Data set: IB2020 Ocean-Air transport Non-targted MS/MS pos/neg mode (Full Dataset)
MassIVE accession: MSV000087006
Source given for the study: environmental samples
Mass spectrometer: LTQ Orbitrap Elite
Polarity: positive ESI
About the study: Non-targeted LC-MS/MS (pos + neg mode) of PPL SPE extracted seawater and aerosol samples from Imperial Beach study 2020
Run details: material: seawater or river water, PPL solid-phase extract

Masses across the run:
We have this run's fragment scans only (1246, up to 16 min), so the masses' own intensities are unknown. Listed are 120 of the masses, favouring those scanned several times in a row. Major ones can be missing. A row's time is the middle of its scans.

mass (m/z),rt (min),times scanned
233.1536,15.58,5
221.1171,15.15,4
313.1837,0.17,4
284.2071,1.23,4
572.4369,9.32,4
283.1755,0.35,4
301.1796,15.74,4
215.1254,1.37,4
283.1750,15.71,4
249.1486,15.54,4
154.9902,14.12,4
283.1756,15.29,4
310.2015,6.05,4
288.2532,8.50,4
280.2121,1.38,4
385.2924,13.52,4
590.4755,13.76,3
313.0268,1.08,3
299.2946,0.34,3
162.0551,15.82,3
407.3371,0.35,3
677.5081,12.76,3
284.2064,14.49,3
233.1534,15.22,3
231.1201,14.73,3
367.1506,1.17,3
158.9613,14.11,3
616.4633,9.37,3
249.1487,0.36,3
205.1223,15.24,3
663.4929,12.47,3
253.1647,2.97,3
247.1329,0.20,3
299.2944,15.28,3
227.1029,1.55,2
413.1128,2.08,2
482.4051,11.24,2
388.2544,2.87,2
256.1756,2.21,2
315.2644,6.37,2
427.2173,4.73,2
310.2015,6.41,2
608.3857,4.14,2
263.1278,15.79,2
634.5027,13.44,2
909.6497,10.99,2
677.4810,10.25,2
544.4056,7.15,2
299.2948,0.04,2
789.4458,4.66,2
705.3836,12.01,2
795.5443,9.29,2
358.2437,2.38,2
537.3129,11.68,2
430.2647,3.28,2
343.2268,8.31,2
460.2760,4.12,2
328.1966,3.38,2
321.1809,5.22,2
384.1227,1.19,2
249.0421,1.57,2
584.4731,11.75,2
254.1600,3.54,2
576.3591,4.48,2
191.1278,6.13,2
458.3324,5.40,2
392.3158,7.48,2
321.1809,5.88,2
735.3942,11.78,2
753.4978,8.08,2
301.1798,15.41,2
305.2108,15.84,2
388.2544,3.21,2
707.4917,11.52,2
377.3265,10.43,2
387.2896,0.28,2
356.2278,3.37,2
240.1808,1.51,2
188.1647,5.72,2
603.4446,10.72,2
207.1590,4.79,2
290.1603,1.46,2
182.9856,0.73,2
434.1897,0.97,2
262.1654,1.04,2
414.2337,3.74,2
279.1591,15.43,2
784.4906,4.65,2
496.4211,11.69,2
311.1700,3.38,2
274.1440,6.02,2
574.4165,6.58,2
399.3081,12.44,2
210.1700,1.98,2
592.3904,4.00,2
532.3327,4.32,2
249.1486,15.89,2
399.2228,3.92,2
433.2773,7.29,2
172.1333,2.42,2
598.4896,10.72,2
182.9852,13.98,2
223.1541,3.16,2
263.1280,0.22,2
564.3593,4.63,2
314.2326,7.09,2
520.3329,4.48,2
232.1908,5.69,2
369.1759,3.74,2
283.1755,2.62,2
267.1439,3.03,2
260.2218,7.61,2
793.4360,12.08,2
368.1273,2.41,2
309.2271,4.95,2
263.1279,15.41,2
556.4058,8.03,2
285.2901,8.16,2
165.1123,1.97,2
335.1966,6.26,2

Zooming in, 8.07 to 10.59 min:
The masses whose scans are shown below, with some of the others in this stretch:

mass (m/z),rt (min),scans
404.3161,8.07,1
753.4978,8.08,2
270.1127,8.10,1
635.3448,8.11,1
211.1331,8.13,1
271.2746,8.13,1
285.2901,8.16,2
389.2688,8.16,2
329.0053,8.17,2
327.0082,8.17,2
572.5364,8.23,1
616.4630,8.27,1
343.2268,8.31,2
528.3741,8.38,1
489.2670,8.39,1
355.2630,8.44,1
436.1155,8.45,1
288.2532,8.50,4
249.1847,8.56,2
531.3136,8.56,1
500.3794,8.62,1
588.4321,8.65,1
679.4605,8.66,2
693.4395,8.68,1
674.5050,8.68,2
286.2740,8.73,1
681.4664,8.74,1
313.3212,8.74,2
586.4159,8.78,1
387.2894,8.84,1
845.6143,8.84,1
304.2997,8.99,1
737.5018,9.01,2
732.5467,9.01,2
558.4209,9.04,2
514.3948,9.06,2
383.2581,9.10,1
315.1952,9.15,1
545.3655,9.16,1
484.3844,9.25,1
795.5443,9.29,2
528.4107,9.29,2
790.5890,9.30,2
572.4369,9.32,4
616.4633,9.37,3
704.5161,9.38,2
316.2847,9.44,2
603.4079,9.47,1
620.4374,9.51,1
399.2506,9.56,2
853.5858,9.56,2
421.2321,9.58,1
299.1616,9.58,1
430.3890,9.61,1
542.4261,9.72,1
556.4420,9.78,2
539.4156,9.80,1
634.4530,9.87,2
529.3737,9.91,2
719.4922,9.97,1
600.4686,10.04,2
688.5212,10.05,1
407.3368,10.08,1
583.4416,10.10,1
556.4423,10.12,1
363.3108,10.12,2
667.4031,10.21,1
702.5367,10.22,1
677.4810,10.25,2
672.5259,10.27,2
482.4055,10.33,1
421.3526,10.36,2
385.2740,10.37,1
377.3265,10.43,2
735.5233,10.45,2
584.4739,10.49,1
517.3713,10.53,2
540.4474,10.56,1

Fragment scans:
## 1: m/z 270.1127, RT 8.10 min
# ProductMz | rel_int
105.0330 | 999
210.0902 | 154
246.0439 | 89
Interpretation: Composition C16H16NO3+; not identified further. Estimated probability 0.99.
Peak formulas, by exact mass:
- m/z 105.0330 C7H5O+
- m/z 210.0902 C14H12NO+ loss of C2H4O2

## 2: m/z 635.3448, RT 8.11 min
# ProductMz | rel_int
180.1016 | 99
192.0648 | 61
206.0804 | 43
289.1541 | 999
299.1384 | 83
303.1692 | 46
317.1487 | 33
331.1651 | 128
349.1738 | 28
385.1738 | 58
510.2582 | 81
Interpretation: Likely formula C35H46N4O7 ([M+H]+, ion C35H47N4O7+). Estimated probability 0.96.
Peak formulas, by exact mass:
- m/z 180.1016 C10H14NO2+
- m/z 192.0648 C10H10NO3+
- m/z 206.0804 C11H12NO3+
- m/z 289.1541 C16H21N2O3+
- m/z 299.1384 C17H19N2O3+
- m/z 303.1692 C17H23N2O3+
- m/z 385.1738 C21H25N2O5+
- m/z 510.2582 C28H36N3O6+

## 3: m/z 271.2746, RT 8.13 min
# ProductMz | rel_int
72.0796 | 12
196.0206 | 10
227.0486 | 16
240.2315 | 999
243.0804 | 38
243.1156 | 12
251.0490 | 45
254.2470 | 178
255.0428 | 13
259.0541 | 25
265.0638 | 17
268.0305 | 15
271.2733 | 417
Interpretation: Likely formula C16H34N2O ([M+H]+, ion C16H35N2O+). Estimated probability 0.97.
Peak formulas, by exact mass:
- m/z 240.2315 C15H30NO+ loss of CH5N
- m/z 254.2470 C16H32NO+ loss of NH3
- m/z 271.2733 precursor

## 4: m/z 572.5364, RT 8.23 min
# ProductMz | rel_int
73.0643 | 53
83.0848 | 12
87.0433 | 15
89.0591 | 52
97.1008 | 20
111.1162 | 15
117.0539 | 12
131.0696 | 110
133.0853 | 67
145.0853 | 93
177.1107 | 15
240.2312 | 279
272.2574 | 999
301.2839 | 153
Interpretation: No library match. Formula candidates: C33H70N3O4+, score 0.14. Small ions: 145.0853 C7H13O3+, 133.0853 C6H13O3+, 131.0696 C6H11O3+, 89.0591 C4H9O2+, 73.0643 C4H9O+.

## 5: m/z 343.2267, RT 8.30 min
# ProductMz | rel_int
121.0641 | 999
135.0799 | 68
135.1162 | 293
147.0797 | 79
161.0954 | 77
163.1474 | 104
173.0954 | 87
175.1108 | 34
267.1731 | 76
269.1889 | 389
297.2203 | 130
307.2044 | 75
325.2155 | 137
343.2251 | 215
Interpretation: Likely formula C22H30O3 ([M+H]+, ion C22H31O3+). Estimated probability 0.98. Class: Steroids and steroid derivatives.
Peak formulas, by exact mass:
- m/z 121.0641 C8H9O+
- m/z 135.0799 C9H11O+
- m/z 135.1162 C10H15+
- m/z 147.0797 C10H11O+
- m/z 161.0954 C11H13O+
- m/z 163.1474 C12H19+
- m/z 173.0954 C12H13O+
- m/z 267.1731 C19H23O+ loss of C3H8O2
- m/z 269.1889 C19H25O+ loss of C3H6O2
- m/z 297.2203 C21H29O+ loss of CH2O2
- m/z 307.2044 C22H27O+ loss of 2 H2O
- m/z 325.2155 C22H29O2+ loss of H2O
- m/z 343.2251 precursor
Chance of each structure for C22H30O3 [M+H]+:
- 3-oxo-23,24-bisnorchola-1,4-dien-22-oate, CC(C(=O)O)C1CCC2C3CCC4=CC(=O)C=CC4(C)C3CCC12C, p=34%
- none of these, p=66%

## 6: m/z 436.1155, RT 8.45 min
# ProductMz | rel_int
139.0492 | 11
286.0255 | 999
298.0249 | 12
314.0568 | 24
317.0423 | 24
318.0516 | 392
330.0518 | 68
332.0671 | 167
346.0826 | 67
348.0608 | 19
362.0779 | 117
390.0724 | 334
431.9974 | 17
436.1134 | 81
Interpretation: Likely formula C21H22ClNO7 ([M+H]+, ion C21H23ClNO7+). Estimated probability 0.98. Class: Benzene and substituted derivatives.
Peak formulas, by exact mass:
- m/z 286.0255 C15H9ClNO3+
- m/z 318.0516 C16H13ClNO4+
- m/z 330.0518 C17H13ClNO4+
- m/z 332.0671 C17H15ClNO4+
- m/z 346.0826 C18H17ClNO4+ loss of C3H6O3
- m/z 362.0779 C18H17ClNO5+ loss of C3H6O2
- m/z 390.0724 C19H17ClNO6+ loss of C2H6O
- m/z 436.1134 precursor
Chance of each structure for C21H22ClNO7 [M+H]+:
- CCOC(=O)c1c(COCC(=O)OC)nc(C)c(C(=O)OC)c1-c1ccccc1Cl (in silico), p=19%
- CCOC(=O)c1c(C)nc(COCC(=O)O)c(C(=O)OCC)c1-c1ccccc1Cl (in silico), p=3%
- none of these, p=78%

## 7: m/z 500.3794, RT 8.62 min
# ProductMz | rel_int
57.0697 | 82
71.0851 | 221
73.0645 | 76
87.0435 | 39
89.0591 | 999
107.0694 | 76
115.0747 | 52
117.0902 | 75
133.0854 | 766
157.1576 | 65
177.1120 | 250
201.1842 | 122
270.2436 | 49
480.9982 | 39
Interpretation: Likely formula C24H50O9 ([M+NH4]+, ion C24H54NO9+). Estimated probability 0.97. Class: Organooxygen compounds.
Peak formulas, by exact mass:
- m/z 57.0697 C4H9+
- m/z 71.0851 C5H11+
- m/z 73.0645 C4H9O+
- m/z 89.0591 C4H9O2+
- m/z 107.0694 C4H11O3+
- m/z 115.0747 C6H11O2+
- m/z 117.0902 C6H13O2+
- m/z 133.0854 C6H13O3+
- m/z 157.1576 C10H21O+
- m/z 177.1120 C8H17O4+
- m/z 201.1842 C12H25O2+

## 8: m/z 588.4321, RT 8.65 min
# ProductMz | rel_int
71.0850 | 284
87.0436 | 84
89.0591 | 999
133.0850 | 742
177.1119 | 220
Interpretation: Likely formula C28H58O11 ([M+NH4]+, ion C28H62NO11+). Estimated probability 0.98. Class: Organooxygen compounds.
Peak formulas, by exact mass:
- m/z 71.0850 C5H11+
- m/z 87.0436 C4H7O2+
- m/z 89.0591 C4H9O2+
- m/z 133.0850 C6H13O3+
- m/z 177.1119 C8H17O4+
Chance of each structure for C28H58O11 [M+NH4]+:
- CCCCCCCCOCCOCCOCCOCCOCCOCCOCCOCCOCCOCCO, p=50%
- CCCCC(CC)COCCOCCOCCOCCOCCOCCOCCOCCOCCOCCO, p=6%
- none of these, p=44%

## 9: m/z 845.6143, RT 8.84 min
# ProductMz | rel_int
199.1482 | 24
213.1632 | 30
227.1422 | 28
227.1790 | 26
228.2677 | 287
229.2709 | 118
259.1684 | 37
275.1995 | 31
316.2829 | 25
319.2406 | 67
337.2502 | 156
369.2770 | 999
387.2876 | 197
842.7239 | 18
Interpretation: Composition C50H85O10+; not identified further. Estimated probability 1.00. Class: Steroids and steroid derivatives.
Peak formulas, by exact mass:
- m/z 319.2406 C24H31+
- m/z 337.2502 C24H33O+
- m/z 369.2770 C25H37O2+
- m/z 387.2876 C25H39O3+

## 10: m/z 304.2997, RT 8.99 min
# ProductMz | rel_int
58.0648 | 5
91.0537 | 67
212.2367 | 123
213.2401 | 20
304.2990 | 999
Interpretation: [M]+ of C21H38N: Benzododecinium, CCCCCCCCCCCC[N+](C)(C)Cc1ccccc1, or an isomer much like it. Estimated probability 0.97. Class: Benzene and substituted derivatives.
Peak formulas, by exact mass:
- m/z 58.0648 C3H8N+
- m/z 91.0537 C7H7+
- m/z 212.2367 C14H30N+ loss of C7H8
- m/z 304.2990 precursor

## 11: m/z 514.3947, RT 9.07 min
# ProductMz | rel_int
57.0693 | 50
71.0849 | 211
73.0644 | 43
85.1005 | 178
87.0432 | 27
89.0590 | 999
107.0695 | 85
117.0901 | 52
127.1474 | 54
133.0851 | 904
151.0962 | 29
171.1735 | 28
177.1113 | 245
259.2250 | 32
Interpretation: Likely formula C25H52O9 ([M+NH4]+, ion C25H56NO9+). Estimated probability 0.95. Class: Organooxygen compounds.
Peak formulas, by exact mass:
- m/z 57.0693 C4H9+
- m/z 71.0849 C5H11+
- m/z 73.0644 C4H9O+
- m/z 85.1005 C6H13+
- m/z 89.0590 C4H9O2+
- m/z 107.0695 C4H11O3+
- m/z 117.0901 C6H13O2+
- m/z 127.1474 C9H19+
- m/z 133.0851 C6H13O3+
- m/z 177.1113 C8H17O4+
Chance of each structure for C25H52O9 [M+NH4]+:
- CCCCCCCCCOCCOCCOCCOCCOCCOCCOCCOCCO, p=46%
- CC(C)CCCCCCOCCOCCOCCOCCOCCOCCOCCOCCO (in silico), p=3%
- none of these, p=51%

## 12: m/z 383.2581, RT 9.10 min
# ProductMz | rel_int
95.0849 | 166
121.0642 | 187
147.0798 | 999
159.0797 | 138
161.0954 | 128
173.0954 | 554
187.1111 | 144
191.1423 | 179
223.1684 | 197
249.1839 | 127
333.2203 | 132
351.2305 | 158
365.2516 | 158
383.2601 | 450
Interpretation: Composition C25H35O3+; not identified further. Estimated probability 1.00. Class: Steroids and steroid derivatives.
Peak formulas, by exact mass:
- m/z 95.0849 C7H11+
- m/z 121.0642 C8H9O+
- m/z 147.0798 C10H11O+
- m/z 159.0797 C11H11O+
- m/z 161.0954 C11H13O+
- m/z 173.0954 C12H13O+
- m/z 187.1111 C13H15O+
- m/z 191.1423 C13H19O+
- m/z 223.1684 C14H23O2+
- m/z 249.1839 C16H25O2+
- m/z 333.2203 C24H29O+
- m/z 351.2305 C24H31O2+ loss of CH4O
- m/z 383.2601 precursor

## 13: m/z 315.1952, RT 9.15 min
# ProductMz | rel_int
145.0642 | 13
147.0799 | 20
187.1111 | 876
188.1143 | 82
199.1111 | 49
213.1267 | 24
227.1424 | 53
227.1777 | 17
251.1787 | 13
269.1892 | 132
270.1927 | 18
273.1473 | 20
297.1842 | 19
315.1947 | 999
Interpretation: C20H26O3, seen as [M+H]+. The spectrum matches 1,4a-dimethyl-9-oxo-7-propan-2-yl-3,4,10,10a-tetrahydro-2H-phenanthrene-1-carboxylic acid, CC(C)c1ccc2c(c1)C(=O)CC1C(C)(C(=O)O)CCCC21C (MSI level 2).
Peak formulas, by exact mass:
- m/z 145.0642 C10H9O+
- m/z 147.0799 C10H11O+
- m/z 187.1111 C13H15O+
- m/z 199.1111 C14H15O+
- m/z 213.1267 C15H17O+
- m/z 227.1424 C16H19O+ loss of C4H8O2
- m/z 227.1777 C17H23+ loss of C3H4O3
- m/z 251.1787 C19H23+ loss of CH2O2 + H2O
- m/z 269.1892 C19H25O+ loss of CH2O2
- m/z 273.1473 C17H21O3+ loss of C3H6
- m/z 315.1947 precursor

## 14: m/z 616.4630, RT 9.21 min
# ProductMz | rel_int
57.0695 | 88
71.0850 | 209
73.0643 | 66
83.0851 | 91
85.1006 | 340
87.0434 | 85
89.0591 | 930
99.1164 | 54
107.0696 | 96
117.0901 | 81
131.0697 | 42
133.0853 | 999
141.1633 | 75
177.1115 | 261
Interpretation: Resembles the [M+NH4]+ spectrum of Polidocanol (CCCCCCCCCCCCOCCOCCOCCOCCOCCOCCOCCOCCOCCO, m/z 600.4681); the precursor differs by +O. (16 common, 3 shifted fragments) Likely C30H62O11, observed as [M+NH4]+. Suggests an extra oxygen (hydroxylated or oxidized form). Treat the relationship as a lead only.
Peak formulas, by exact mass:
- m/z 57.0695 C4H9+
- m/z 71.0850 C5H11+
- m/z 73.0643 C4H9O+
- m/z 83.0851 C6H11+
- m/z 85.1006 C6H13+
- m/z 87.0434 C4H7O2+
- m/z 89.0591 C4H9O2+
- m/z 99.1164 C7H15+
- m/z 107.0696 C4H11O3+
- m/z 117.0901 C6H13O2+
- m/z 131.0697 C6H11O3+
- m/z 133.0853 C6H13O3+
- m/z 177.1115 C8H17O4+

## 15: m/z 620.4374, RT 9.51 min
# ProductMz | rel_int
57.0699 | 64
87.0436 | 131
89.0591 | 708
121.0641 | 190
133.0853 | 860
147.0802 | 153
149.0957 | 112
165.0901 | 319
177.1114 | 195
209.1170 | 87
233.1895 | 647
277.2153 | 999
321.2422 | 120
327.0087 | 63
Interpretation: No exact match. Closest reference: Nonoxynol-9, CCCCCCCCCc1ccc(OCCOCCOCCOCCOCCOCCOCCOCCOCCO)cc1 ([M+NH4]+ 634.4525), shifted by -14.0157 (-CH2). 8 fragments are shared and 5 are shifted. That gives C32H58O10 ([M+NH4]+). Treat the relationship as a lead only.
Peak formulas, by exact mass:
- m/z 57.0699 C4H9+
- m/z 87.0436 C4H7O2+
- m/z 89.0591 C4H9O2+
- m/z 121.0641 C8H9O+
- m/z 133.0853 C6H13O3+
- m/z 147.0802 C10H11O+
- m/z 149.0957 C10H13O+
- m/z 165.0901 C10H13O2+
- m/z 177.1114 C8H17O4+
- m/z 209.1170 C12H17O3+
- m/z 233.1895 C16H25O+
- m/z 277.2153 C18H29O2+

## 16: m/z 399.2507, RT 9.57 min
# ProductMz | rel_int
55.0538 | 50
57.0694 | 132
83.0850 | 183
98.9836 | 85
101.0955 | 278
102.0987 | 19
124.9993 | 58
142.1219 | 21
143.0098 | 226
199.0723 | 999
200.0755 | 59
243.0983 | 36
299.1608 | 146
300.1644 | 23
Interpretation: Putatively Tri(butoxyethyl)phosphate (C18H39O7P, [M+H]+): C(CC)COCCOP(=O)(OCCOCCCC)OCCOCCCC. Belongs to Organic acids and derivatives > Organic phosphoric acids and derivatives.
Peak formulas, by exact mass:
- m/z 57.0694 C4H9+
- m/z 83.0850 C6H11+
- m/z 98.9836 H4O4P+
- m/z 101.0955 C6H13O+
- m/z 124.9993 C2H6O4P+
- m/z 143.0098 C2H8O5P+
- m/z 199.0723 C6H16O5P+
- m/z 243.0983 C8H20O6P+
- m/z 299.1608 C12H28O6P+

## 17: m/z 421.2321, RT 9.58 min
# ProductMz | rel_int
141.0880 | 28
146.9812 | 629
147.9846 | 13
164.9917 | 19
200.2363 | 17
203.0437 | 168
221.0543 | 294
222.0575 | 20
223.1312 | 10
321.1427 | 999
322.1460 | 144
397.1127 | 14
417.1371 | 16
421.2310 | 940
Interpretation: Elutes with scan 16, and the two masses fit one molecule, C18H39O7P, as [M+H]+ there and [M+Na]+ here. That would make the ion C18H39NaO7P+.
Peak formulas, by exact mass:
- m/z 146.9812 C2H5NaO4P+
- m/z 203.0437 C6H13NaO4P+
- m/z 221.0543 C6H15NaO5P+
- m/z 321.1427 C12H27NaO6P+
- m/z 421.2310 precursor
Chance of each structure for C18H39O7P [M+Na]+:
- Tri(butoxyethyl)phosphate, CCCCOCCOP(=O)(OCCOCCCC)OCCOCCCC, p=17%
- none of these, p=83%

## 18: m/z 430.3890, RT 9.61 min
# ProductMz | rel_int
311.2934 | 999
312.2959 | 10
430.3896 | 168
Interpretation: Composition C25H52NO4+; not identified further. Estimated probability 0.93.
Peak formulas, by exact mass:
- m/z 311.2934 C20H39O2+
- m/z 430.3896 precursor

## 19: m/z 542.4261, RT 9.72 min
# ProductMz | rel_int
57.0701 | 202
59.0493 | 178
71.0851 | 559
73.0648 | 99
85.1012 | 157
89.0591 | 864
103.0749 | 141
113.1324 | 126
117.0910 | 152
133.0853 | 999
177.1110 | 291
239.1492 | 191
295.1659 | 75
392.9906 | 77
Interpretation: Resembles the [M+NH4]+ spectrum of Polidocanol (CCCCCCCCCCCCOCCOCCOCCOCCOCCOCCOCCOCCOCCO, m/z 600.4681); the precursor differs by -C3H6O. 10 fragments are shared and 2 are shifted. Formula C27H56O9, [M+NH4]+. Treat the relationship as a lead only.
Peak formulas, by exact mass:
- m/z 57.0701 C4H9+
- m/z 59.0493 C3H7O+
- m/z 71.0851 C5H11+
- m/z 73.0648 C4H9O+
- m/z 85.1012 C6H13+
- m/z 89.0591 C4H9O2+
- m/z 103.0749 C5H11O2+
- m/z 113.1324 C8H17+
- m/z 117.0910 C6H13O2+
- m/z 133.0853 C6H13O3+
- m/z 177.1110 C8H17O4+

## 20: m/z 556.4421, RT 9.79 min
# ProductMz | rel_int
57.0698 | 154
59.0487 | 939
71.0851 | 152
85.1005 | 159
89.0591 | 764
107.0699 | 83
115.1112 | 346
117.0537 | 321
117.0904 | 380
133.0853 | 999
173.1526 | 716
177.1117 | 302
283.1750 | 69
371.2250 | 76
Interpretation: Likely formula C28H58O9 ([M+NH4]+, ion C28H62NO9+). Estimated probability 0.93. Class: Organooxygen compounds.
Peak formulas, by exact mass:
- m/z 57.0698 C4H9+
- m/z 59.0487 C3H7O+
- m/z 71.0851 C5H11+
- m/z 85.1005 C6H13+
- m/z 89.0591 C4H9O2+
- m/z 107.0699 C4H11O3+
- m/z 115.1112 C7H15O+
- m/z 117.0537 C5H9O3+
- m/z 117.0904 C6H13O2+
- m/z 133.0853 C6H13O3+
- m/z 173.1526 C10H21O2+
- m/z 177.1117 C8H17O4+
- m/z 371.2250 C16H35O9+
Chance of each structure for C28H58O9 [M+NH4]+:
- CCCCOCC(C)OCC(C)OCC(C)OCC(C)OCC(C)OCC(C)OCC(C)OCC(C)O, p=49%
- CCCCOC(C)COC(C)COC(C)COC(C)COC(C)COC(C)COC(C)COC(C)CO, p=8%
- none of these, p=43%

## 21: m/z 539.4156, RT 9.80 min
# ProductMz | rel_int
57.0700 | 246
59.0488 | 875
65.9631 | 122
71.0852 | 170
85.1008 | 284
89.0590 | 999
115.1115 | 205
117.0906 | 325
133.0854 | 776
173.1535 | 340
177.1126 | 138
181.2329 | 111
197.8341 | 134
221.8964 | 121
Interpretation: Comes out with scan 20, and together they fit one molecule, C28H58O9, as [M+NH4]+ there and [M+H]+ here. The ion is then C28H59O9+.
Peak formulas, by exact mass:
- m/z 57.0700 C4H9+
- m/z 59.0488 C3H7O+
- m/z 71.0852 C5H11+
- m/z 85.1008 C6H13+
- m/z 89.0590 C4H9O2+
- m/z 115.1115 C7H15O+
- m/z 117.0906 C6H13O2+
- m/z 133.0854 C6H13O3+
- m/z 173.1535 C10H21O2+

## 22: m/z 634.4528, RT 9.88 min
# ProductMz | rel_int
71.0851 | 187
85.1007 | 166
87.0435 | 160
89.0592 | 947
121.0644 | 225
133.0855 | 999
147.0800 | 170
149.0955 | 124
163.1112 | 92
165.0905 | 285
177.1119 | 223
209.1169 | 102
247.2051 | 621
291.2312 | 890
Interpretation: C33H60O10, seen as [M+NH4]+. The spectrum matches Nonoxynol-9, CCCCCCCCCc1ccc(OCCOCCOCCOCCOCCOCCOCCOCCOCCO)cc1 (MSI level 2).
Peak formulas, by exact mass:
- m/z 71.0851 C5H11+ (*CCCCC)
- m/z 85.1007 C6H13+ (*CCCCCC)
- m/z 87.0435 C4H7O2+
- m/z 89.0592 C4H9O2+ (*CCOCCO)
- m/z 121.0644 C8H9O+
- m/z 133.0855 C6H13O3+ (*CCOCCOCCO)
- m/z 147.0800 C10H11O+
- m/z 149.0955 C10H13O+
- m/z 163.1112 C11H15O+
- m/z 165.0905 C10H13O2+
- m/z 177.1119 C8H17O4+ (*CCOCCOCCOCCO)
- m/z 209.1169 C12H17O3+
- m/z 247.2051 C17H27O+ (*CCOc1ccc(CCCCCCCCC)cc1)
- m/z 291.2312 C19H31O2+ (*CCOCCOc1ccc(CCCCCCCCC)cc1)

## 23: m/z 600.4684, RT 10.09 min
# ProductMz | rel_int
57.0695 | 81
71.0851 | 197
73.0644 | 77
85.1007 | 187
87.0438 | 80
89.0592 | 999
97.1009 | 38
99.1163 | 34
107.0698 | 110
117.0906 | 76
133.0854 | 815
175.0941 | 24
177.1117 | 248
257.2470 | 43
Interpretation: Putatively Polidocanol (C30H62O10, [M+NH4]+): CCCCCCCCCCCCOCCOCCOCCOCCOCCOCCOCCOCCOCCO The spectrum does not place double bonds or branches. (Organic oxygen compounds / Organooxygen compounds).
Peak formulas, by exact mass:
- m/z 57.0695 C4H9+
- m/z 71.0851 C5H11+
- m/z 73.0644 C4H9O+
- m/z 85.1007 C6H13+
- m/z 89.0592 C4H9O2+
- m/z 117.0906 C6H13O2+
- m/z 133.0854 C6H13O3+
- m/z 177.1117 C8H17O4+
- m/z 257.2470 C16H33O2+

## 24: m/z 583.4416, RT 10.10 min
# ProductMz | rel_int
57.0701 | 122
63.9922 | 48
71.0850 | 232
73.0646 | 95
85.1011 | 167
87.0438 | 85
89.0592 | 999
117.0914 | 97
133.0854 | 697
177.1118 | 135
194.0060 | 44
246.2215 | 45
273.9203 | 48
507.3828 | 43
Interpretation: Comes out with scan 23, and the two masses fit one molecule, C30H62O10, as [M+NH4]+ there and [M+H]+ here. Likely Polidocanol, CCCCCCCCCCCCOCCOCCOCCOCCOCCOCCOCCOCCOCCO or a close isomer (C30H62O10, [M+H]+). Estimated probability 0.86. Class: Organooxygen compounds.
Peak formulas, by exact mass:
- m/z 57.0701 C4H9+
- m/z 71.0850 C5H11+
- m/z 73.0646 C4H9O+
- m/z 85.1011 C6H13+
- m/z 87.0438 C4H7O2+
- m/z 89.0592 C4H9O2+
- m/z 117.0914 C6H13O2+
- m/z 133.0854 C6H13O3+
- m/z 177.1118 C8H17O4+

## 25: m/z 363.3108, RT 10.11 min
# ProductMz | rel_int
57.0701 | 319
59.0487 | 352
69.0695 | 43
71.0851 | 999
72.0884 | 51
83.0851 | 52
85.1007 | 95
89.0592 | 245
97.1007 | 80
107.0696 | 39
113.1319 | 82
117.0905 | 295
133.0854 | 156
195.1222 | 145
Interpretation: Likely formula C20H42O5 ([M+H]+, ion C20H43O5+). Estimated probability 0.99.
Peak formulas, by exact mass:
- m/z 57.0701 C4H9+
- m/z 59.0487 C3H7O+
- m/z 69.0695 C5H9+
- m/z 71.0851 C5H11+
- m/z 83.0851 C6H11+
- m/z 85.1007 C6H13+
- m/z 97.1007 C7H13+
- m/z 113.1319 C8H17+
- m/z 117.0905 C6H13O2+
- m/z 195.1222 C8H19O5+
Chance of each structure for C20H42O5 [M+H]+:
- CCCCC(CC)COCC(C)OCC(C)OCC(C)OCC(C)O, p=17%
- CCCCCCCCOCC(C)OCC(C)OCC(C)OCC(C)O, p=14%
- 3,6,9,12-Tetraoxatetracosan-1-ol, CCCCCCCCCCCCOCCOCCOCCOCCO, p=7%
- 2-[2-[2-(2-octoxypropoxy)propoxy]propoxy]propan-1-ol, CCCCCCCCOC(C)COC(C)COC(C)COC(C)CO, p=4%
- CCCCC(CC)COC(C)COC(C)COC(C)COC(C)CO, p=3%
- none of these, p=55%

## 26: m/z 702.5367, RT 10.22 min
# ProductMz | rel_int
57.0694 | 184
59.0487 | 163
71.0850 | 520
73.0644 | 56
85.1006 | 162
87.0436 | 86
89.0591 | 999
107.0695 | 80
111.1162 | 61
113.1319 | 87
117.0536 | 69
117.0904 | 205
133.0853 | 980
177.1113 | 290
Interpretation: Likely formula C35H72O12 ([M+NH4]+, ion C35H76NO12+). Estimated probability 0.93. Class: Organooxygen compounds.
Peak formulas, by exact mass:
- m/z 57.0694 C4H9+
- m/z 59.0487 C3H7O+
- m/z 71.0850 C5H11+
- m/z 73.0644 C4H9O+
- m/z 85.1006 C6H13+
- m/z 87.0436 C4H7O2+
- m/z 89.0591 C4H9O2+
- m/z 107.0695 C4H11O3+
- m/z 111.1162 C8H15+
- m/z 113.1319 C8H17+
- m/z 117.0536 C5H9O3+
- m/z 117.0904 C6H13O2+
- m/z 133.0853 C6H13O3+
- m/z 177.1113 C8H17O4+

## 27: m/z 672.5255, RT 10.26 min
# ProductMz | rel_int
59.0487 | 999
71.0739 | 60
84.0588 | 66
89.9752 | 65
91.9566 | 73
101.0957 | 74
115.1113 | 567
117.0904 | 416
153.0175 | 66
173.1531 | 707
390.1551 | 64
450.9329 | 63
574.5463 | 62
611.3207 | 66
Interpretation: Likely formula C34H70O11 ([M+NH4]+, ion C34H74NO11+). Estimated probability 0.94. Class: Organooxygen compounds.
Peak formulas, by exact mass:
- m/z 59.0487 C3H7O+
- m/z 101.0957 C6H13O+
- m/z 115.1113 C7H15O+
- m/z 117.0904 C6H13O2+
- m/z 153.0175 C7H5O4+
- m/z 173.1531 C10H21O2+
Chance of each structure for C34H70O11 [M+NH4]+:
- CCCCOC(C)COC(C)COC(C)COC(C)COC(C)COC(C)COC(C)COC(C)COC(C)COC(C)CO, p=20%
- CCCCOCC(C)OCC(C)OCC(C)OCC(C)OCC(C)OCC(C)OCC(C)OCC(C)OCC(C)OCC(C)O (in silico), p=18%
- none of these, p=62%

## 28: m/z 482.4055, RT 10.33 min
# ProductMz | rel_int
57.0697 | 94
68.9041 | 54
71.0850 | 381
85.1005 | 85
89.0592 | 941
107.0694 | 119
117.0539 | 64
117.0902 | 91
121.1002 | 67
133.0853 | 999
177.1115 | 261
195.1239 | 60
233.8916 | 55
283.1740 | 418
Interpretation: Likely formula C25H52O7 ([M+NH4]+, ion C25H56NO7+). Estimated probability 0.95. Class: Organooxygen compounds.
Peak formulas, by exact mass:
- m/z 57.0697 C4H9+
- m/z 71.0850 C5H11+
- m/z 85.1005 C6H13+
- m/z 107.0694 C4H11O3+
- m/z 117.0539 C5H9O3+
- m/z 117.0902 C6H13O2+
- m/z 121.1002 C9H13+
- m/z 283.1740 C12H27O7+

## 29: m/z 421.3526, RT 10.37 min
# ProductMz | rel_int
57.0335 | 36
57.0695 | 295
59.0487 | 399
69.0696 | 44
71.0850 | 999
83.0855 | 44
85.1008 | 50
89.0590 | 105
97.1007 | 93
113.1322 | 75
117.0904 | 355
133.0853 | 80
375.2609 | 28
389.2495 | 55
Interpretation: Likely formula C23H48O6 ([M+H]+, ion C23H49O6+). Estimated probability 0.97.
Peak formulas, by exact mass:
- m/z 57.0695 C4H9+
- m/z 59.0487 C3H7O+
- m/z 69.0696 C5H9+
- m/z 71.0850 C5H11+
- m/z 83.0855 C6H11+
- m/z 85.1008 C6H13+
- m/z 97.1007 C7H13+
- m/z 113.1322 C8H17+
- m/z 117.0904 C6H13O2+
Chance of each structure for C23H48O6 [M+H]+:
- CCCCCCCCOCC(C)OCC(C)OCC(C)OCC(C)OCC(C)O (in silico), p=8%
- CCCCCCCCOC(C)COC(C)COC(C)COC(C)COC(C)CO, p=6%
- CCCCC(CC)COCC(C)OCC(C)OCC(C)OCC(C)OCC(C)O (in silico), p=6%
- CCCCC(CC)COC(C)COC(C)COC(C)COC(C)COC(C)CO, p=3%
- none of these, p=77%

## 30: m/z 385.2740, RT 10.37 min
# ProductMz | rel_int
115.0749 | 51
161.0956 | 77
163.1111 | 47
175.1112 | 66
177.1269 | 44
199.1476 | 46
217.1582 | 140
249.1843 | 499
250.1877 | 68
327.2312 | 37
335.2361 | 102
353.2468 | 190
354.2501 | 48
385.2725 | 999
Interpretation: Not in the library, but it fragments like a known compound (CC(CCC(=O)O)C1CCC2C3=CC=C4CC(=O)CCC4(C)C3CCC21C) offset by +14.0157 = +CH2. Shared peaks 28, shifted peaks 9. So [M+H]+ of C25H36O3. Suggests one more CH2 (methylated form or homolog). The link is tentative.
Peak formulas, by exact mass:
- m/z 161.0956 C11H13O+
- m/z 163.1111 C11H15O+
- m/z 175.1112 C12H15O+
- m/z 177.1269 C12H17O+
- m/z 199.1476 C15H19+
- m/z 217.1582 C15H21O+
- m/z 249.1843 C16H25O2+
- m/z 327.2312 C22H31O2+ loss of C3H6O
- m/z 335.2361 C24H31O+
- m/z 353.2468 C24H33O2+ loss of CH4O
- m/z 385.2725 precursor

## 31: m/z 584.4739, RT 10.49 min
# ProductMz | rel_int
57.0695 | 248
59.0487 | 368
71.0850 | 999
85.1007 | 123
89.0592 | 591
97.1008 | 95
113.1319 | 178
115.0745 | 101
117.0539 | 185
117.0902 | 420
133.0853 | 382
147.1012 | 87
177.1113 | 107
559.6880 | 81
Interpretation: Likely formula C30H62O9 ([M+NH4]+, ion C30H66NO9+). Estimated probability 0.91. Class: Organooxygen compounds.
Peak formulas, by exact mass:
- m/z 57.0695 C4H9+
- m/z 59.0487 C3H7O+
- m/z 71.0850 C5H11+
- m/z 85.1007 C6H13+
- m/z 89.0592 C4H9O2+
- m/z 97.1008 C7H13+
- m/z 113.1319 C8H17+
- m/z 115.0745 C6H11O2+
- m/z 117.0539 C5H9O3+
- m/z 117.0902 C6H13O2+
- m/z 133.0853 C6H13O3+
- m/z 147.1012 C7H15O3+
- m/z 177.1113 C8H17O4+
Chance of each structure for C30H62O9 [M+NH4]+:
- CCCCCCCCOCC(C)OCC(C)OCC(C)OCC(C)OCC(C)OCC(C)OCCOCCO (in silico), p=15%
- none of these, p=85%

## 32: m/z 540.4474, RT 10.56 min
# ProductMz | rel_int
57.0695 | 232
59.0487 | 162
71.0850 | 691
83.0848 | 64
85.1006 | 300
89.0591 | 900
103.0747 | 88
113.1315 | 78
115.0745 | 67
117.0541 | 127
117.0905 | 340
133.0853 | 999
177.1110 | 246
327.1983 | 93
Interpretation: Likely formula C28H58O8 ([M+NH4]+, ion C28H62NO8+). Estimated probability 0.97. Class: Organooxygen compounds.
Peak formulas, by exact mass:
- m/z 57.0695 C4H9+
- m/z 59.0487 C3H7O+
- m/z 71.0850 C5H11+
- m/z 83.0848 C6H11+
- m/z 85.1006 C6H13+
- m/z 103.0747 C5H11O2+
- m/z 113.1315 C8H17+
- m/z 115.0745 C6H11O2+
- m/z 117.0541 C5H9O3+
- m/z 117.0905 C6H13O2+

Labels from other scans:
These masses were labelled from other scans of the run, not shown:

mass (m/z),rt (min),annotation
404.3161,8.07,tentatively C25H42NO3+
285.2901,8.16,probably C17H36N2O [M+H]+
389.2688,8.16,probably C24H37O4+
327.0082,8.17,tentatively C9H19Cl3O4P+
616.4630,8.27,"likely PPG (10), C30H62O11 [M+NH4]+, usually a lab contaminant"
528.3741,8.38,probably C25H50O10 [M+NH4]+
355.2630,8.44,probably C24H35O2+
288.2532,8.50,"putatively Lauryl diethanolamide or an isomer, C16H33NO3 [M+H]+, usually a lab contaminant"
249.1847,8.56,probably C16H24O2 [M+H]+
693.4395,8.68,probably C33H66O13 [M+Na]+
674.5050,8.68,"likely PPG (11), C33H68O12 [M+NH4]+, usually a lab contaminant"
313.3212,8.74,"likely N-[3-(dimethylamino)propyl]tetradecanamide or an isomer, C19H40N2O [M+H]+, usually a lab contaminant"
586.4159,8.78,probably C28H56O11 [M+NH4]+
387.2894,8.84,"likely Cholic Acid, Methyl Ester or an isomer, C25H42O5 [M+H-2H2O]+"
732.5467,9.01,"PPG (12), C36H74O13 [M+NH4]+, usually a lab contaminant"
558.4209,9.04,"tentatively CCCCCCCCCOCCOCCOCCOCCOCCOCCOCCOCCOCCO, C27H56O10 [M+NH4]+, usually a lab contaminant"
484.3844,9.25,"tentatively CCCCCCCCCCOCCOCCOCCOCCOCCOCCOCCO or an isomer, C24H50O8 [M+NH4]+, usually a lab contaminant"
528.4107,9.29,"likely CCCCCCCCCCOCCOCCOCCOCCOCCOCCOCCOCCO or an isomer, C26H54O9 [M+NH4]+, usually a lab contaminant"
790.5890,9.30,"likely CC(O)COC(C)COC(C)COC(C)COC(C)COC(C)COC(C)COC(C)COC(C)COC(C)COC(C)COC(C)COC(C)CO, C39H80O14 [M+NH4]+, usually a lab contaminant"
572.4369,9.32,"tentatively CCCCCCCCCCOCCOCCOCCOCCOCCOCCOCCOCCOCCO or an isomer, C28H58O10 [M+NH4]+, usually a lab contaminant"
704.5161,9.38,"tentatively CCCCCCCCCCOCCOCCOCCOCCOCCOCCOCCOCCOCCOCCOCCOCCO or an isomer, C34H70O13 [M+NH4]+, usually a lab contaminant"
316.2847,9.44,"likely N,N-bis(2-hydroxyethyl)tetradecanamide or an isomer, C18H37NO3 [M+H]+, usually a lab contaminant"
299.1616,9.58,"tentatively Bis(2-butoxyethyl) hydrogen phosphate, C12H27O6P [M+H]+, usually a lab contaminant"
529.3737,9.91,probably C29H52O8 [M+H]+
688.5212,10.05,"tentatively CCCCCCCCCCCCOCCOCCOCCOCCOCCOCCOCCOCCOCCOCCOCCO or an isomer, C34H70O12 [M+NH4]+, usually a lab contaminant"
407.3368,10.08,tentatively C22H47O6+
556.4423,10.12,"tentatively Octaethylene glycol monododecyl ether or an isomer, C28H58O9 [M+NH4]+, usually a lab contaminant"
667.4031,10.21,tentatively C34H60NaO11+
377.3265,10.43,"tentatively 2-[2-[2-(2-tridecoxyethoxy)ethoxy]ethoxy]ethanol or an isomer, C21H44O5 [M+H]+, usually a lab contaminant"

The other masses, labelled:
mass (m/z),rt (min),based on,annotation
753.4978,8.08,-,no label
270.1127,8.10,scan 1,C16H16NO3+
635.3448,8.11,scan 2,probably C35H46N4O7 [M+H]+
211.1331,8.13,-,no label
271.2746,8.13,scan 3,probably C16H34N2O [M+H]+
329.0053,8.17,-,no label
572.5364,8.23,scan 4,no label
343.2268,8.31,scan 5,probably C22H30O3 [M+H]+
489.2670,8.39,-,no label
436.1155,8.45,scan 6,probably C21H22ClNO7 [M+H]+
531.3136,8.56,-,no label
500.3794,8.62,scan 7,probably C24H50O9 [M+NH4]+
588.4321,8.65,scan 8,probably C28H58O11 [M+NH4]+
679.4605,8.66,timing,"probably [M+Na]+ of the molecule that gives 674.5050 (likely PPG (11)), usually a lab contaminant"
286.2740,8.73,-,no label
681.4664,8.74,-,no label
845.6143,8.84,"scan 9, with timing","probably [2M+H]+ of the molecule that gives 387.2894 (likely Cholic Acid, Methyl Ester or an isomer)"
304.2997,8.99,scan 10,"Benzododecinium or an isomer, C21H38N [M]+, usually a lab contaminant"
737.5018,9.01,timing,"probably [M+Na]+ of the molecule that gives 732.5467 (PPG (12)), usually a lab contaminant"
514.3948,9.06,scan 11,probably C25H52O9 [M+NH4]+
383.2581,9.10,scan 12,C25H35O3+
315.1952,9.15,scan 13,"putatively 1,4a-dimethyl-9-oxo-7-propan-2-yl-3,4,10,10a-tetrahydro-2H-phenanthrene-1-carboxylic acid, C20H26O3 [M+H]+"
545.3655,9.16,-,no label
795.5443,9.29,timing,"probably [M+Na]+ of the molecule that gives 790.5890 (C39H80O14), usually a lab contaminant"
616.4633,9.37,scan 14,"probably C30H62O11 [M+NH4]+, in a PEG-type series, so probably a contaminant"
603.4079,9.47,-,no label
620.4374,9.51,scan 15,probably C32H58O10 [M+NH4]+
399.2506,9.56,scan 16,"putatively Tri(butoxyethyl)phosphate, C18H39O7P [M+H]+, usually a lab contaminant"
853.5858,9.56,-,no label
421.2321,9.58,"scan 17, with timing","probably [M+Na]+ of the molecule that gives 399.2506 (putatively Tri(butoxyethyl)phosphate), usually a lab contaminant"
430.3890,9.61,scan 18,C25H52NO4+
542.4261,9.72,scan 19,probably C27H56O9 [M+NH4]+
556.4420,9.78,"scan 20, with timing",probably [M+NH4]+ of the molecule that gives 539.4156 (C28H58O9)
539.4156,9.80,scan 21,probably C28H58O9 [M+H]+
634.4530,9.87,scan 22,"putatively Nonoxynol-9, C33H60O10 [M+NH4]+, usually a lab contaminant"
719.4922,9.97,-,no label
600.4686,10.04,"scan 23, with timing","probably [M+NH4]+ of the molecule that gives 583.4416 (likely Polidocanol or an isomer), usually a lab contaminant"
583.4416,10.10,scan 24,"likely Polidocanol or an isomer, C30H62O10 [M+H]+, usually a lab contaminant"
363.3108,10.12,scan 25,probably C20H42O5 [M+H]+
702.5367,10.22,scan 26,probably C35H72O12 [M+NH4]+
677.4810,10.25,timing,probably [M+Na]+ of the molecule that gives 672.5259 (C34H70O11)
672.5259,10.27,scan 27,probably C34H70O11 [M+NH4]+
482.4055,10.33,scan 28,probably C25H52O7 [M+NH4]+
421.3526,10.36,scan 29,probably C23H48O6 [M+H]+
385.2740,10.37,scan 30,probably C25H36O3 [M+H]+
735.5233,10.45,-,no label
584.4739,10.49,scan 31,probably C30H62O9 [M+NH4]+
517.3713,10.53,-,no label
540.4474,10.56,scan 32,probably C28H58O8 [M+NH4]+

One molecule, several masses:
- At 8.68 min, 2 masses probably come from one molecule, likely PPG (11) (C33H68O12), usually a lab contaminant: 674.5050 [M+NH4]+ and 679.4605 [M+Na]+.
- At 8.84 min, 2 masses probably come from one molecule, likely Cholic Acid, Methyl Ester or an isomer (C25H42O5): 387.2894 [M+H-2H2O]+ and 845.6143 [2M+H]+.
- At 9.01 min, 2 masses probably come from one molecule, PPG (12) (C36H74O13), usually a lab contaminant: 732.5467 [M+NH4]+ and 737.5018 [M+Na]+.
- At 9.30 min, 2 masses probably come from one molecule, likely CC(O)COC(C)COC(C)COC(C)COC(C)COC(C)COC(C)COC(C)COC(C)COC(C)COC(C)COC(C)COC(C)CO (C39H80O14), usually a lab contaminant: 790.5890 [M+NH4]+ and 795.5443 [M+Na]+.
- At 9.56 min, 2 masses probably come from one molecule, putatively Tri(butoxyethyl)phosphate (C18H39O7P), usually a lab contaminant: 399.2506 [M+H]+ and 421.2321 [M+Na]+.
- At 9.80 min, 2 masses probably come from one molecule, C28H58O9: 539.4156 [M+H]+ and 556.4420 [M+NH4]+.
- At 10.10 min, 2 masses probably come from one molecule, likely Polidocanol or an isomer (C30H62O10), usually a lab contaminant: 583.4416 [M+H]+ and 600.4686 [M+NH4]+.
- At 10.27 min, 2 masses probably come from one molecule, C34H70O11: 672.5259 [M+NH4]+ and 677.4810 [M+Na]+.